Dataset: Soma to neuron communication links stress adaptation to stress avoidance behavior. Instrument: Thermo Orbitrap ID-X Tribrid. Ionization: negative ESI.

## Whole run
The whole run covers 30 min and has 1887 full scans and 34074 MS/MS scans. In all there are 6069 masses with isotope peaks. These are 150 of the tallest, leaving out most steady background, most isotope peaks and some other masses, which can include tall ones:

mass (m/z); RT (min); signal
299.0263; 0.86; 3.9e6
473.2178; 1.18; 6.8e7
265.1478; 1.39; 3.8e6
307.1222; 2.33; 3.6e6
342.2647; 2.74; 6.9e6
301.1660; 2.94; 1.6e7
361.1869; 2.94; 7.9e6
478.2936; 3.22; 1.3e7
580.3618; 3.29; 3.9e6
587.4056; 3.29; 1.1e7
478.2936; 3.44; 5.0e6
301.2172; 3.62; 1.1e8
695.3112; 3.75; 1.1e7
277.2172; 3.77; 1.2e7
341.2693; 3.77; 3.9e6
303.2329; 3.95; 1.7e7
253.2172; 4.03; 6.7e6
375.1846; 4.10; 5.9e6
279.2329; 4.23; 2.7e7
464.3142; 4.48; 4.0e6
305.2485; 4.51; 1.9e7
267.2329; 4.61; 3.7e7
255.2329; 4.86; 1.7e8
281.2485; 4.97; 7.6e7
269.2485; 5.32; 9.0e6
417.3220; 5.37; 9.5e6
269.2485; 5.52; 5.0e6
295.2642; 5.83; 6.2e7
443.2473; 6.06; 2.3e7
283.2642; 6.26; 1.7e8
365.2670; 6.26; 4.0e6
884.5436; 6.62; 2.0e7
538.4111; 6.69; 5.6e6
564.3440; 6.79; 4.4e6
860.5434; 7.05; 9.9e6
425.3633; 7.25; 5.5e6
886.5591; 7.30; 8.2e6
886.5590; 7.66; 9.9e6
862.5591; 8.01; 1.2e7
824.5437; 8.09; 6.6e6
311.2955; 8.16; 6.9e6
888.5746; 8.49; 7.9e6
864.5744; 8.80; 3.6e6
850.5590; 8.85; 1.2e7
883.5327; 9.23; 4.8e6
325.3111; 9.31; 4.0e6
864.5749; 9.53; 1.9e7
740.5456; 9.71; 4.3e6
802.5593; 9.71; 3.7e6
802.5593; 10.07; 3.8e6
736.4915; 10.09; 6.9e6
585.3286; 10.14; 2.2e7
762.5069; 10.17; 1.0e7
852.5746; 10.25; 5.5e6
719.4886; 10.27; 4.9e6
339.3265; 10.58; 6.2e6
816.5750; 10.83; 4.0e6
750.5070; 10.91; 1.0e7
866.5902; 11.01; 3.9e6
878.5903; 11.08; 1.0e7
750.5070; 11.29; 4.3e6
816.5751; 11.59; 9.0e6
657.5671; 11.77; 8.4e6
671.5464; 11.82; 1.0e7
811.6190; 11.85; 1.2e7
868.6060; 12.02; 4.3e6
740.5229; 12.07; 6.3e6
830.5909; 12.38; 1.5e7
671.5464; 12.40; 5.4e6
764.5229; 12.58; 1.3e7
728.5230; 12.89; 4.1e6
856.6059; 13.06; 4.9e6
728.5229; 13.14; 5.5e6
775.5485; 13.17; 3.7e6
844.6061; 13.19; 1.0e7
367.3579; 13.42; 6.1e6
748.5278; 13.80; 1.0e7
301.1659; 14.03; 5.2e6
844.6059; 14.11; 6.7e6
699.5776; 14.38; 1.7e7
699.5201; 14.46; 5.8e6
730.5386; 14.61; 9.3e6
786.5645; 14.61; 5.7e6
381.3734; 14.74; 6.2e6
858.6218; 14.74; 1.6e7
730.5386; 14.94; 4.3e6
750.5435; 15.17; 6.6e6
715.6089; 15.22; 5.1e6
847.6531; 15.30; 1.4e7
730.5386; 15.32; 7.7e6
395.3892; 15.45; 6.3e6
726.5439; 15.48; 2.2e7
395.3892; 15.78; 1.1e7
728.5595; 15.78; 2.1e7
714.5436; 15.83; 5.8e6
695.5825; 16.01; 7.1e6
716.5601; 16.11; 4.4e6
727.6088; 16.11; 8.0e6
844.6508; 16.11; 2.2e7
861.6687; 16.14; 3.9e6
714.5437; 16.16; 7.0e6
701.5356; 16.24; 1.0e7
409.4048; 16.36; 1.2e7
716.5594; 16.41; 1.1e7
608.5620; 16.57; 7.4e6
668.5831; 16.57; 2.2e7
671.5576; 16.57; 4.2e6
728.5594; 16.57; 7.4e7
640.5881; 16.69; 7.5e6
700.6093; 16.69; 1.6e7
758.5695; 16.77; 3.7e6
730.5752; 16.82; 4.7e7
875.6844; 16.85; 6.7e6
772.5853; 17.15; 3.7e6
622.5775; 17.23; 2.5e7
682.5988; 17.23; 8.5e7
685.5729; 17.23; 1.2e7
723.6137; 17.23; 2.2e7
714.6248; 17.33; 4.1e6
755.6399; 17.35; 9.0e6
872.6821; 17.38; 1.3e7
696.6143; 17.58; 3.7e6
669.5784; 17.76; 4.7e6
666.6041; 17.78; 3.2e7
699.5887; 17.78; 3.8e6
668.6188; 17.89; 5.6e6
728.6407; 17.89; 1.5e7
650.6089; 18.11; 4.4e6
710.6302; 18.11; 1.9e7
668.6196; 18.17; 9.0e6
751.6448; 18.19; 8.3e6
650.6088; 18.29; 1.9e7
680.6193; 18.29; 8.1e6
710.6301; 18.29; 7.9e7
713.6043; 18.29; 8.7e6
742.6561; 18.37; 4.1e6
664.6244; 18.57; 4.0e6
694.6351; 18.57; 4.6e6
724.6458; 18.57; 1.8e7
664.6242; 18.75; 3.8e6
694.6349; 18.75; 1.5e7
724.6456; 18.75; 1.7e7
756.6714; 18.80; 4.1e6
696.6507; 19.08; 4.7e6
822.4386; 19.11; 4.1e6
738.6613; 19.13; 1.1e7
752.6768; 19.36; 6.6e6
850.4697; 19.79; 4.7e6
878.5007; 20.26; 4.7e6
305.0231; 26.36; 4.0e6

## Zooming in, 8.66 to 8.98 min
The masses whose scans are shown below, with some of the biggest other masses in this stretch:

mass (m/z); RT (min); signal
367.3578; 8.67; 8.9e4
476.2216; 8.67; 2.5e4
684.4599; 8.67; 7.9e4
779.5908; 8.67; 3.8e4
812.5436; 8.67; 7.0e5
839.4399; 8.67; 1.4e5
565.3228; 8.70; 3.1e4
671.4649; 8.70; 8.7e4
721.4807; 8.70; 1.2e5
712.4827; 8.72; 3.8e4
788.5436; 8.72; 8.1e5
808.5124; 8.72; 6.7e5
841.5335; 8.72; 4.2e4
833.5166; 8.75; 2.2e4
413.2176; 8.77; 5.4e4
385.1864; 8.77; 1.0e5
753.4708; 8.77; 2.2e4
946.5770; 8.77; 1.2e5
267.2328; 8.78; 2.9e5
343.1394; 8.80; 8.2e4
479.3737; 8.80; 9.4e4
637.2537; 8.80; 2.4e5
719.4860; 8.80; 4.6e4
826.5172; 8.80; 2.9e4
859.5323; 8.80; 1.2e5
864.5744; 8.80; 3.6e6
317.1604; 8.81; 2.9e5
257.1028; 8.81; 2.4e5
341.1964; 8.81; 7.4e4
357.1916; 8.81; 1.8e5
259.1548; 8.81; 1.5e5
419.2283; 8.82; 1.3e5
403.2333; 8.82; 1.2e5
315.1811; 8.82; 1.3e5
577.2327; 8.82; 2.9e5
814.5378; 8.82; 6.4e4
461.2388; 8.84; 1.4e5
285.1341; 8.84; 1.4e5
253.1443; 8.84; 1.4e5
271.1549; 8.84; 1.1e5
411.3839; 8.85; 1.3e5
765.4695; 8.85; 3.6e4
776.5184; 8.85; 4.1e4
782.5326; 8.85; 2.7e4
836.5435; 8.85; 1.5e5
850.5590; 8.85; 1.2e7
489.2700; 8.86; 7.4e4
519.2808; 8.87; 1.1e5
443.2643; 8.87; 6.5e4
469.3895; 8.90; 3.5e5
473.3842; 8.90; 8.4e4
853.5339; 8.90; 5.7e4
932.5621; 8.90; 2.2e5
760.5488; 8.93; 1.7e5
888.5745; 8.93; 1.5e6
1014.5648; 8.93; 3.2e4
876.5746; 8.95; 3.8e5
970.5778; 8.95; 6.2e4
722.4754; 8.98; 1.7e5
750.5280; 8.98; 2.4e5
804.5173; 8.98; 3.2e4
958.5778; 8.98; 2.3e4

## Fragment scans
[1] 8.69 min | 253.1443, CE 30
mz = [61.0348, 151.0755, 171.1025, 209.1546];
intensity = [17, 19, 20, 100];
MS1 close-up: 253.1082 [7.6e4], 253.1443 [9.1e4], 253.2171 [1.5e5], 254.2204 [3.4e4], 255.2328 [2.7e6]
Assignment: The ion is C14H21O4-. Confidence 0.98.
Assigned peaks: 151.0755 C9H11O2-; 171.1025 C9H15O3- (loss of C5H6O); 209.1546 C13H21O2- (loss of CO2)
Ranked candidates for C14H22O4 [M-H]-: C=C1C(=O)OC(CCCCCCCC)C1C(=O)O: 0.09; none of these: 0.91

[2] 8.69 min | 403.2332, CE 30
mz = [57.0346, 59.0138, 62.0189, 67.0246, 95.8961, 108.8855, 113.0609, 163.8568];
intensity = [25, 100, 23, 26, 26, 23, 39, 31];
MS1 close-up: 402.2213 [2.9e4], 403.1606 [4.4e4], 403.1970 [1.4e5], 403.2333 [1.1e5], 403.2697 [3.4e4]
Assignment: The ion is C20H35O8-. Confidence 0.92.
Assigned peaks: 57.0346 C3H5O-; 59.0138 C2H3O2-; 113.0609 C6H9O2-

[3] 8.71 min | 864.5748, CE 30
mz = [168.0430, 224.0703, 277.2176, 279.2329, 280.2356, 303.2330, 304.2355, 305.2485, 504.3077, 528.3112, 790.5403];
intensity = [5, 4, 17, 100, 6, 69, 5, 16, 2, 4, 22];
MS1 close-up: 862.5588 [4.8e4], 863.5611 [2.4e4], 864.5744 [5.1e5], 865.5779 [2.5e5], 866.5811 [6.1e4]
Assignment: PC 18:2_20:4, C46H80NO8P, [M+CH3COO]-; phosphatidylcholine by its class-specific fragments.
Assigned peaks: 168.0430 C4H11NO4P-; 277.2176 C18H29O2-; 279.2329 C18H31O2-; 303.2330 C20H31O2-; 305.2485 C20H33O2-; 790.5403 C45H77NO8P- (loss of C3H6O2)

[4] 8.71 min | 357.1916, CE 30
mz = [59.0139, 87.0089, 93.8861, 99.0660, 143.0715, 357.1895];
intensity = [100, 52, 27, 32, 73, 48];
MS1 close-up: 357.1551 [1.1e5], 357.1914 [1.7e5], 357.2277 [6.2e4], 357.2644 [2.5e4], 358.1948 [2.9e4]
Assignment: The ion is C18H29O7-. Confidence 0.93.
Assigned peaks: 59.0139 C2H3O2-; 87.0089 C3H3O3-; 143.0715 C7H11O3-; 357.1895 C18H29O7- precursor

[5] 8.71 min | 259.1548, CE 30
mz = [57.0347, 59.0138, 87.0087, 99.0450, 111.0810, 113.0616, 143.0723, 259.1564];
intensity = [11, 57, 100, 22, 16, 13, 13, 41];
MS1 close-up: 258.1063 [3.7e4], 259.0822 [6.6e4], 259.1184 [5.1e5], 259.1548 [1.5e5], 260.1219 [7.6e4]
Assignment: The ion is C13H23O5-. Confidence 1.00.
Assigned peaks: 57.0347 C3H5O-; 59.0138 C2H3O2-; 87.0087 C3H3O3-; 99.0450 C5H7O2-; 111.0810 C7H11O-; 113.0616 C6H9O2-; 143.0723 C7H11O3-; 259.1564 C13H23O5- precursor

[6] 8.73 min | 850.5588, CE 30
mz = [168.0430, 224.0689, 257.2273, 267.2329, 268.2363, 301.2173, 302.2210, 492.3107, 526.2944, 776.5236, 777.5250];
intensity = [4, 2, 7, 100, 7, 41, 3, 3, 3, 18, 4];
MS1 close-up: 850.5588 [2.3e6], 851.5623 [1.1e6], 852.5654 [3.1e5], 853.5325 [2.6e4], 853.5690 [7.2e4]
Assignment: PC 17:1_20:5, C45H78NO8P, [M+CH3COO]-; phosphatidylcholine by its class-specific fragments. Chain lengths come from the fragments; sn-positions and double-bond positions are open.
Assigned peaks: 168.0430 C4H11NO4P-; 257.2273 C19H29-; 267.2329 C17H31O2-; 301.2173 C20H29O2-; 776.5236 C44H75NO8P- (loss of C3H6O2)

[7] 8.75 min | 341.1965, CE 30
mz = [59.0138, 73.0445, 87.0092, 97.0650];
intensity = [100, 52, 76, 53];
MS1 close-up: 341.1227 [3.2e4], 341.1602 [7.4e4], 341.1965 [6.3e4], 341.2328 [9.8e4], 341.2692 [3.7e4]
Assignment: The ion is C18H29O6-. Confidence 0.94.
Assigned peaks: 59.0138 C2H3O2-; 87.0092 C3H3O3-; 97.0650 C6H9O-

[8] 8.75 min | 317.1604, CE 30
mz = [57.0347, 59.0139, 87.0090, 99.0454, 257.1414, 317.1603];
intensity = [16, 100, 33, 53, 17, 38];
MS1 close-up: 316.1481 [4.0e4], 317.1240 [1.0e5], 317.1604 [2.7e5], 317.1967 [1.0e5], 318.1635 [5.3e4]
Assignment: The ion is C15H25O7-. Confidence 0.92.
Assigned peaks: 57.0347 C3H5O-; 59.0139 C2H3O2-; 87.0090 C3H3O3-; 99.0454 C5H7O2-; 317.1603 C15H25O7- precursor

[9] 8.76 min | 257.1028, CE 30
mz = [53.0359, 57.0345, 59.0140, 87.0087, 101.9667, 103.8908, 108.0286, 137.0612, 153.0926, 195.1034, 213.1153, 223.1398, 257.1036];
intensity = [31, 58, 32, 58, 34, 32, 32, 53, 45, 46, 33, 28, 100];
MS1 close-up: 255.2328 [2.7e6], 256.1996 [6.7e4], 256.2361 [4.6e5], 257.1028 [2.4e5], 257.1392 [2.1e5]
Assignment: Tentative composition C12H17O6-. Confidence 0.89. The spectrum may be mixed.
Assigned peaks: 57.0345 C3H5O-; 59.0140 C2H3O2-; 87.0087 C3H3O3-; 137.0612 C8H9O2-; 153.0926 C9H13O2-; 195.1034 C11H15O3- (loss of CH2O3); 257.1036 C12H17O6- precursor

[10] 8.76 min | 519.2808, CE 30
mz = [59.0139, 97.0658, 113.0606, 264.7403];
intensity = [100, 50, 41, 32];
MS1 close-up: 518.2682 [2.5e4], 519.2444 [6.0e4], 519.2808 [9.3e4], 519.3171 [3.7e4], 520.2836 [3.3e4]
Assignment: Tentative composition C25H43O11-. Another ion of the same compound would help confirm this. Confidence 0.78. The spectrum may be mixed.
Assigned peaks: 59.0139 C2H3O2-; 97.0658 C6H9O-; 113.0606 C6H9O2-

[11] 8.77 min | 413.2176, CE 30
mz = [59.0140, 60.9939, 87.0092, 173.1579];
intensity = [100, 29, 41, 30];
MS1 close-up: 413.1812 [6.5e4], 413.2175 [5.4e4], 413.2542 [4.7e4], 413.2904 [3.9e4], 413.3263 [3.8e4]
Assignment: Tentative composition C21H33O8-. Confidence 0.83. The spectrum may be mixed.
Assigned peaks: 59.0140 C2H3O2-; 60.9939 CHO3-; 87.0092 C3H3O3-

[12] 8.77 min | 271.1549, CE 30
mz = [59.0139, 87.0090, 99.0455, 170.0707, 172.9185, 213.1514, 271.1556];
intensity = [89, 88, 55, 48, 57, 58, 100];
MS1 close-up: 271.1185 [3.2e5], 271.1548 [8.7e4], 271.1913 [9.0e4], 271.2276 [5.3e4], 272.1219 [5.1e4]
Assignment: Tentative composition C14H23O5-. Confidence 0.62. The spectrum may be mixed.
Assigned peaks: 59.0139 C2H3O2-; 87.0090 C3H3O3-; 99.0455 C5H7O2-; 271.1556 C14H23O5- precursor

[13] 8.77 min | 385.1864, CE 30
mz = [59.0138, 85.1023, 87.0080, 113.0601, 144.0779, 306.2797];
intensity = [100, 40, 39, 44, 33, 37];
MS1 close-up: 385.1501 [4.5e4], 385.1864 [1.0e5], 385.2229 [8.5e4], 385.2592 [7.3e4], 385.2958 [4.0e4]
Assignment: The ion is C19H29O8-. Confidence 0.95.
Assigned peaks: 59.0138 C2H3O2-; 85.1023 C6H13-; 87.0080 C3H3O3-; 113.0601 C6H9O2-

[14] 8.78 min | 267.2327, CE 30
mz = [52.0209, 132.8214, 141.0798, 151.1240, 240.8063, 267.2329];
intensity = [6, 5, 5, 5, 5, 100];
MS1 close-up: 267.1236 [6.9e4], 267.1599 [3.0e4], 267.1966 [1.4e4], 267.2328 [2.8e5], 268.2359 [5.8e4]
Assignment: The ion is C17H31O2-. A better scan would help confirm this.

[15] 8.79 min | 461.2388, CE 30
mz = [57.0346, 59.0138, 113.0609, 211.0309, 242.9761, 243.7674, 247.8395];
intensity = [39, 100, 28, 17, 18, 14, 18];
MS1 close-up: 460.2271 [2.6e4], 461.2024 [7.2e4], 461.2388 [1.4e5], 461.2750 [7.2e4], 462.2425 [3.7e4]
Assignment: The ion is C22H37O10-. A better scan would help confirm this. Confidence 0.94. The spectrum may be mixed.
Assigned peaks: 57.0346 C3H5O-; 59.0138 C2H3O2-; 113.0609 C6H9O2-

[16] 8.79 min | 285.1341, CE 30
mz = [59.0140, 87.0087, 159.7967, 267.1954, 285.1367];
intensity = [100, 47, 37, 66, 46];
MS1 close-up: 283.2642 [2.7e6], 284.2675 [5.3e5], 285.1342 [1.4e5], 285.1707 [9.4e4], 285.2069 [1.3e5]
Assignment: Tentative composition C14H21O6-. Confidence 0.83. The spectrum may be mixed.
Assigned peaks: 59.0140 C2H3O2-; 87.0087 C3H3O3-; 285.1367 C14H21O6- precursor

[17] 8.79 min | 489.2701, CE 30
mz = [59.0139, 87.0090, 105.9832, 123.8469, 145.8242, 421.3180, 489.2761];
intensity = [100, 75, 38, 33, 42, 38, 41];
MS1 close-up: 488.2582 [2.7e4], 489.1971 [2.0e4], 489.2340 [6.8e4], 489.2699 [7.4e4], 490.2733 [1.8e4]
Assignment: Tentative composition C24H41O10-. A better scan would help confirm this. Confidence 0.69. The spectrum may be mixed.
Assigned peaks: 59.0139 C2H3O2-; 87.0090 C3H3O3-; 489.2761 C24H41O10- precursor

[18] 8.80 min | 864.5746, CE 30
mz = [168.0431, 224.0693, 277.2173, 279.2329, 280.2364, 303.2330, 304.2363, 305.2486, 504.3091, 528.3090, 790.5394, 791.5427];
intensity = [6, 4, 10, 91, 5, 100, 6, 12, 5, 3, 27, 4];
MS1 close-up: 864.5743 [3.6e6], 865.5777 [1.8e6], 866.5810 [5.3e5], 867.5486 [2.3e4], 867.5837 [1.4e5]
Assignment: Fragments are those of a phosphatidylcholine. Mass fits PC 18:2_20:4, C46H80NO8P, as [M+CH3COO]-. Chain lengths come from the fragments; sn-positions and double-bond positions are open.
Assigned peaks: 168.0431 C4H11NO4P-; 277.2173 C18H29O2-; 279.2329 C18H31O2-; 303.2330 C20H31O2-; 305.2486 C20H33O2-; 504.3091 C25H47NO7P-; 790.5394 C45H77NO8P- (loss of C3H6O2)

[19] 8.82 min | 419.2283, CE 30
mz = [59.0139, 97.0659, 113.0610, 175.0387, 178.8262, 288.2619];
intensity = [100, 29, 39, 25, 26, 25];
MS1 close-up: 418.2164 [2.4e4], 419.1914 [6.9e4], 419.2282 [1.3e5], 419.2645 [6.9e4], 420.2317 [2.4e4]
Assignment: The ion is C20H35O9-. Confidence 0.94.
Assigned peaks: 59.0139 C2H3O2-; 97.0659 C6H9O-; 113.0610 C6H9O2-

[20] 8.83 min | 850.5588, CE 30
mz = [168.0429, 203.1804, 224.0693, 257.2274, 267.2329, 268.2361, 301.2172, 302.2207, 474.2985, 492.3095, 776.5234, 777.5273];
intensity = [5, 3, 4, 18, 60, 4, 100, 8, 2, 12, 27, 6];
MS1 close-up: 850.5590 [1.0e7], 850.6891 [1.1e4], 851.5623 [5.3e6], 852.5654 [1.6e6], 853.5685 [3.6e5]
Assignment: phosphatidylcholine; PC 17:1_20:5; C45H78NO8P; [M+CH3COO]-. Chain lengths come from the fragments; sn-positions and double-bond positions are open.
Assigned peaks: 168.0429 C4H11NO4P-; 224.0693 C7H15NO5P-; 257.2274 C19H29-; 267.2329 C17H31O2-; 301.2172 C20H29O2-; 492.3095 C24H47NO7P-; 776.5234 C44H75NO8P- (loss of C3H6O2)

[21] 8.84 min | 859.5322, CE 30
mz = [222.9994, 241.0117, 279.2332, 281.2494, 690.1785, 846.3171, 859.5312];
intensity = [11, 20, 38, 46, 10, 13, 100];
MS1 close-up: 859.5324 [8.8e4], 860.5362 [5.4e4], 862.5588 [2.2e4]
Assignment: [M-H]- of PI 18:1_18:2, C45H81O13P (rule-based lipid annotation). Chain lengths come from the fragments; sn-positions and double-bond positions are open.
Assigned peaks: 241.0117 C6H10O8P-; 279.2332 C18H31O2-; 281.2494 C18H33O2-; 859.5312 C45H80O13P- precursor

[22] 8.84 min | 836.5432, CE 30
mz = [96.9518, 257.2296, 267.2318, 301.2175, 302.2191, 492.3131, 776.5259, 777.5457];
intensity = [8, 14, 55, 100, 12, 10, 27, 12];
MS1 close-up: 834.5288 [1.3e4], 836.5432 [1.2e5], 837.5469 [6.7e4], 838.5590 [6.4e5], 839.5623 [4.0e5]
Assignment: phosphatidylcholine; PC 17:1_20:5; C45H78NO8P; [M+HCOO]-. Double-bond positions are not determined.
Assigned peaks: 301.2175 C20H29O2-; 777.5457 C45H78O8P- (loss of CHNO2)

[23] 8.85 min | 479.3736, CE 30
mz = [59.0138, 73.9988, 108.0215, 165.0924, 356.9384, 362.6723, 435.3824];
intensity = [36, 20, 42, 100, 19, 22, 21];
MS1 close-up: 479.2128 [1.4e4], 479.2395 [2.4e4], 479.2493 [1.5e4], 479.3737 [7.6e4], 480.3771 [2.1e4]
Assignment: Ion C29H51O5-, likely [M-H]- of C29H52O5; structure open. Confidence 0.94.
Assigned peaks: 59.0138 C2H3O2-; 108.0215 C6H4O2-•; 165.0924 C10H13O2-

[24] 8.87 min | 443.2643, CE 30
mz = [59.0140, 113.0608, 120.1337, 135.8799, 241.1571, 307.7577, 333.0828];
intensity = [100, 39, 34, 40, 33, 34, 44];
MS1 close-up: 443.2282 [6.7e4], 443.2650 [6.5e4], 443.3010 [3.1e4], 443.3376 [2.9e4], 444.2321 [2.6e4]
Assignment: Tentative composition C23H39O8-. A better scan would help confirm this. Some main peaks are unassigned, so the spectrum may be mixed. The spectrum may be mixed.

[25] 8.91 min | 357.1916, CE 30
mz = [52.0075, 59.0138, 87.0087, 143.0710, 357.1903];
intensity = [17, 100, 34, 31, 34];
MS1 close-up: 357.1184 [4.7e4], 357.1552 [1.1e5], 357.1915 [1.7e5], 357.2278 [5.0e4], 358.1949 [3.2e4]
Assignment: The ion is C18H29O7-. Confidence 0.95.
Assigned peaks: 59.0138 C2H3O2-; 87.0087 C3H3O3-; 143.0710 C7H11O3-; 357.1903 C18H29O7- precursor

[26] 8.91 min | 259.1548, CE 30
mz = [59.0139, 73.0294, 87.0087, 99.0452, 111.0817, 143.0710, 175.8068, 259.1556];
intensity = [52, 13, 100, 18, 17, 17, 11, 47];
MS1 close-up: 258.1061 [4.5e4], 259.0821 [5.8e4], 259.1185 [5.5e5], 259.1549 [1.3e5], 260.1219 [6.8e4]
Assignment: The ion is C13H23O5-. Confidence 1.00.
Assigned peaks: 59.0139 C2H3O2-; 73.0294 C3H5O2-; 87.0087 C3H3O3-; 99.0452 C5H7O2-; 111.0817 C7H11O-; 143.0710 C7H11O3-; 259.1556 C13H23O5- precursor

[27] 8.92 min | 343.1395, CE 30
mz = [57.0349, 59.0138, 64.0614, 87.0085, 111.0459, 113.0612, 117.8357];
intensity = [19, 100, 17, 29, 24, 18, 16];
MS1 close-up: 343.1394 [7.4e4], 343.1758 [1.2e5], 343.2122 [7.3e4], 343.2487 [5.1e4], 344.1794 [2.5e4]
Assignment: The ion is C16H23O8-. Confidence 0.94.
Assigned peaks: 57.0349 C3H5O-; 59.0138 C2H3O2-; 87.0085 C3H3O3-; 111.0459 C6H7O2-; 113.0612 C6H9O2-

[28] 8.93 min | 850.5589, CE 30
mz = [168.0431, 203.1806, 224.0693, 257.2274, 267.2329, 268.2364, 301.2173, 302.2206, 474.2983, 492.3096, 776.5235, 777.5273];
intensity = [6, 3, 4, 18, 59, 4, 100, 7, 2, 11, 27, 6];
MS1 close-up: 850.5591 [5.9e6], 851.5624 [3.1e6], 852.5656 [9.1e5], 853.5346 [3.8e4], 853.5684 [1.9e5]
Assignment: PC 17:1_20:5, C45H78NO8P, [M+CH3COO]-; phosphatidylcholine by its class-specific fragments.
Assigned peaks: 168.0431 C4H11NO4P-; 224.0693 C7H15NO5P-; 257.2274 C19H29-; 267.2329 C17H31O2-; 301.2173 C20H29O2-; 492.3096 C24H47NO7P-; 776.5235 C44H75NO8P- (loss of C3H6O2)

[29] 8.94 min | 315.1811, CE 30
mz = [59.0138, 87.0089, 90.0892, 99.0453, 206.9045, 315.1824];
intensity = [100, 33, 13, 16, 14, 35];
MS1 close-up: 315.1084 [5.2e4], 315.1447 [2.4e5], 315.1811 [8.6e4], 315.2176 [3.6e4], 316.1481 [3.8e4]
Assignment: The ion is C16H27O6-. Confidence 0.99.
Assigned peaks: 59.0138 C2H3O2-; 87.0089 C3H3O3-; 99.0453 C5H7O2-; 315.1824 C16H27O6- precursor

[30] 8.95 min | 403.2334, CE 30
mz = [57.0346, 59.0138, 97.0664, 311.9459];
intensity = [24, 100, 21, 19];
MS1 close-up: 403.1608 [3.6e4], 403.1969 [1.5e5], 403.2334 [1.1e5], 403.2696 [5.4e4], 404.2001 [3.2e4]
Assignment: The ion is C20H35O8-. Confidence 0.95.
Assigned peaks: 57.0346 C3H5O-; 59.0138 C2H3O2-; 97.0664 C6H9O-

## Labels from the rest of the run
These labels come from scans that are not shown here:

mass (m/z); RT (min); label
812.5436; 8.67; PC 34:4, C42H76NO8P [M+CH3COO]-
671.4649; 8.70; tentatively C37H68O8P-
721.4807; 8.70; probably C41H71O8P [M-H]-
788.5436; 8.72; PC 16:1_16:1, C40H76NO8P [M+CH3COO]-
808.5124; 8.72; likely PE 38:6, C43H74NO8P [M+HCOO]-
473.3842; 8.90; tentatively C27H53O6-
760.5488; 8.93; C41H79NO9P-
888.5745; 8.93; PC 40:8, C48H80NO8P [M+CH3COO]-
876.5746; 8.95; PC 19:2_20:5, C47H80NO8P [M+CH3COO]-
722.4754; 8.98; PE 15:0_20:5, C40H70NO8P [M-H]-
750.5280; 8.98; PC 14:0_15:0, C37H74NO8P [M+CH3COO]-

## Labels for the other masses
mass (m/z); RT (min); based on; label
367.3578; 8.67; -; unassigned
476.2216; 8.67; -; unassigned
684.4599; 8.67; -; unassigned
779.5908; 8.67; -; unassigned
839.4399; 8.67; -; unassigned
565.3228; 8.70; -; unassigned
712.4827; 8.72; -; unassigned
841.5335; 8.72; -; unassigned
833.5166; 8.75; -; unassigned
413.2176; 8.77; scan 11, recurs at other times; tentatively C21H33O8- (the spectrum may be mixed) (perhaps background, or a peak's tail)
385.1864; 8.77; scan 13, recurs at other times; C19H29O8- (perhaps background, or a peak's tail)
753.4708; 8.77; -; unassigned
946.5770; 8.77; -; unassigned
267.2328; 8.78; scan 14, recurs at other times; probably C17H31O2- (perhaps background, or a peak's tail)
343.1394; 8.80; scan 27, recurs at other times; C16H23O8- (perhaps background, or a peak's tail)
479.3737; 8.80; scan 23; probably C29H52O5 [M-H]-
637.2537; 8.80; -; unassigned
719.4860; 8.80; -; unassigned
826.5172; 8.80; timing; probably [M+Cl]- of the molecule that gives 850.5590 (PC 17:1_20:5)
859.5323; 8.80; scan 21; PI 18:1_18:2, C45H81O13P [M-H]-
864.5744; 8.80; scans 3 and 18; PC 18:2_20:4, C46H80NO8P [M+CH3COO]-
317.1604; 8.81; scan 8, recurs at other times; C15H25O7- (perhaps background, or a peak's tail)
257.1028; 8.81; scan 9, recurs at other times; tentatively C12H17O6- (the spectrum may be mixed) (perhaps background, or a peak's tail)
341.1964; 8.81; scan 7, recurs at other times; C18H29O6- (perhaps background, or a peak's tail)
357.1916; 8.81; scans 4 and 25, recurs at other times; C18H29O7- (perhaps background, or a peak's tail)
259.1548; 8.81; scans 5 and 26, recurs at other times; C13H23O5- (perhaps background, or a peak's tail)
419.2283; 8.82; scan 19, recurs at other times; C20H35O9- (perhaps background, or a peak's tail)
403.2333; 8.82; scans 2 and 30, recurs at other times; C20H35O8- (perhaps background, or a peak's tail)
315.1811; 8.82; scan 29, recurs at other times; C16H27O6- (perhaps background, or a peak's tail)
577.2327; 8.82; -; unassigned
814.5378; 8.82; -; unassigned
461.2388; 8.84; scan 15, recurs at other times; probably C22H37O10- (the spectrum may be mixed) (perhaps background, or a peak's tail)
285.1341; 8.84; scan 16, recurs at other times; tentatively C14H21O6- (the spectrum may be mixed) (perhaps background, or a peak's tail)
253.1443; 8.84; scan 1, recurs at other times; C14H21O4- (perhaps background, or a peak's tail)
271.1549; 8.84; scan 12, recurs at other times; tentatively C14H23O5- (the spectrum may be mixed) (perhaps background, or a peak's tail)
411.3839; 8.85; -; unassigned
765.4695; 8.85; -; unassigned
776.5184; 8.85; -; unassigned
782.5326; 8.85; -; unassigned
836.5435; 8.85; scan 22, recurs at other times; PC 17:1_20:5, C45H78NO8P [M+HCOO]- (perhaps background, or a peak's tail)
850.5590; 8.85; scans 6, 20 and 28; PC 17:1_20:5, C45H78NO8P [M+CH3COO]-
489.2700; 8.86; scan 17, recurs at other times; tentatively C24H41O10- (the spectrum may be mixed) (perhaps background, or a peak's tail)
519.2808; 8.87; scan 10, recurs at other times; tentatively C25H43O11- (the spectrum may be mixed) (perhaps background, or a peak's tail)
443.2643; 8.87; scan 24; tentatively C23H39O8- (the spectrum may be mixed)
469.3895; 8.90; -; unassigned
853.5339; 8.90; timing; probably [M+NO3]- of the molecule that gives 850.5590 (PC 17:1_20:5)
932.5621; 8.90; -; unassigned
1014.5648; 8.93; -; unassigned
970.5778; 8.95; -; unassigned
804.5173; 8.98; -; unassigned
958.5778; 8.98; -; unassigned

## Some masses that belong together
- At 8.85 min, 3 masses probably come from one molecule, PC 17:1_20:5 (C45H78NO8P): 850.5590 [M+CH3COO]-, 826.5172 [M+Cl]- and 853.5339 [M+NO3]-.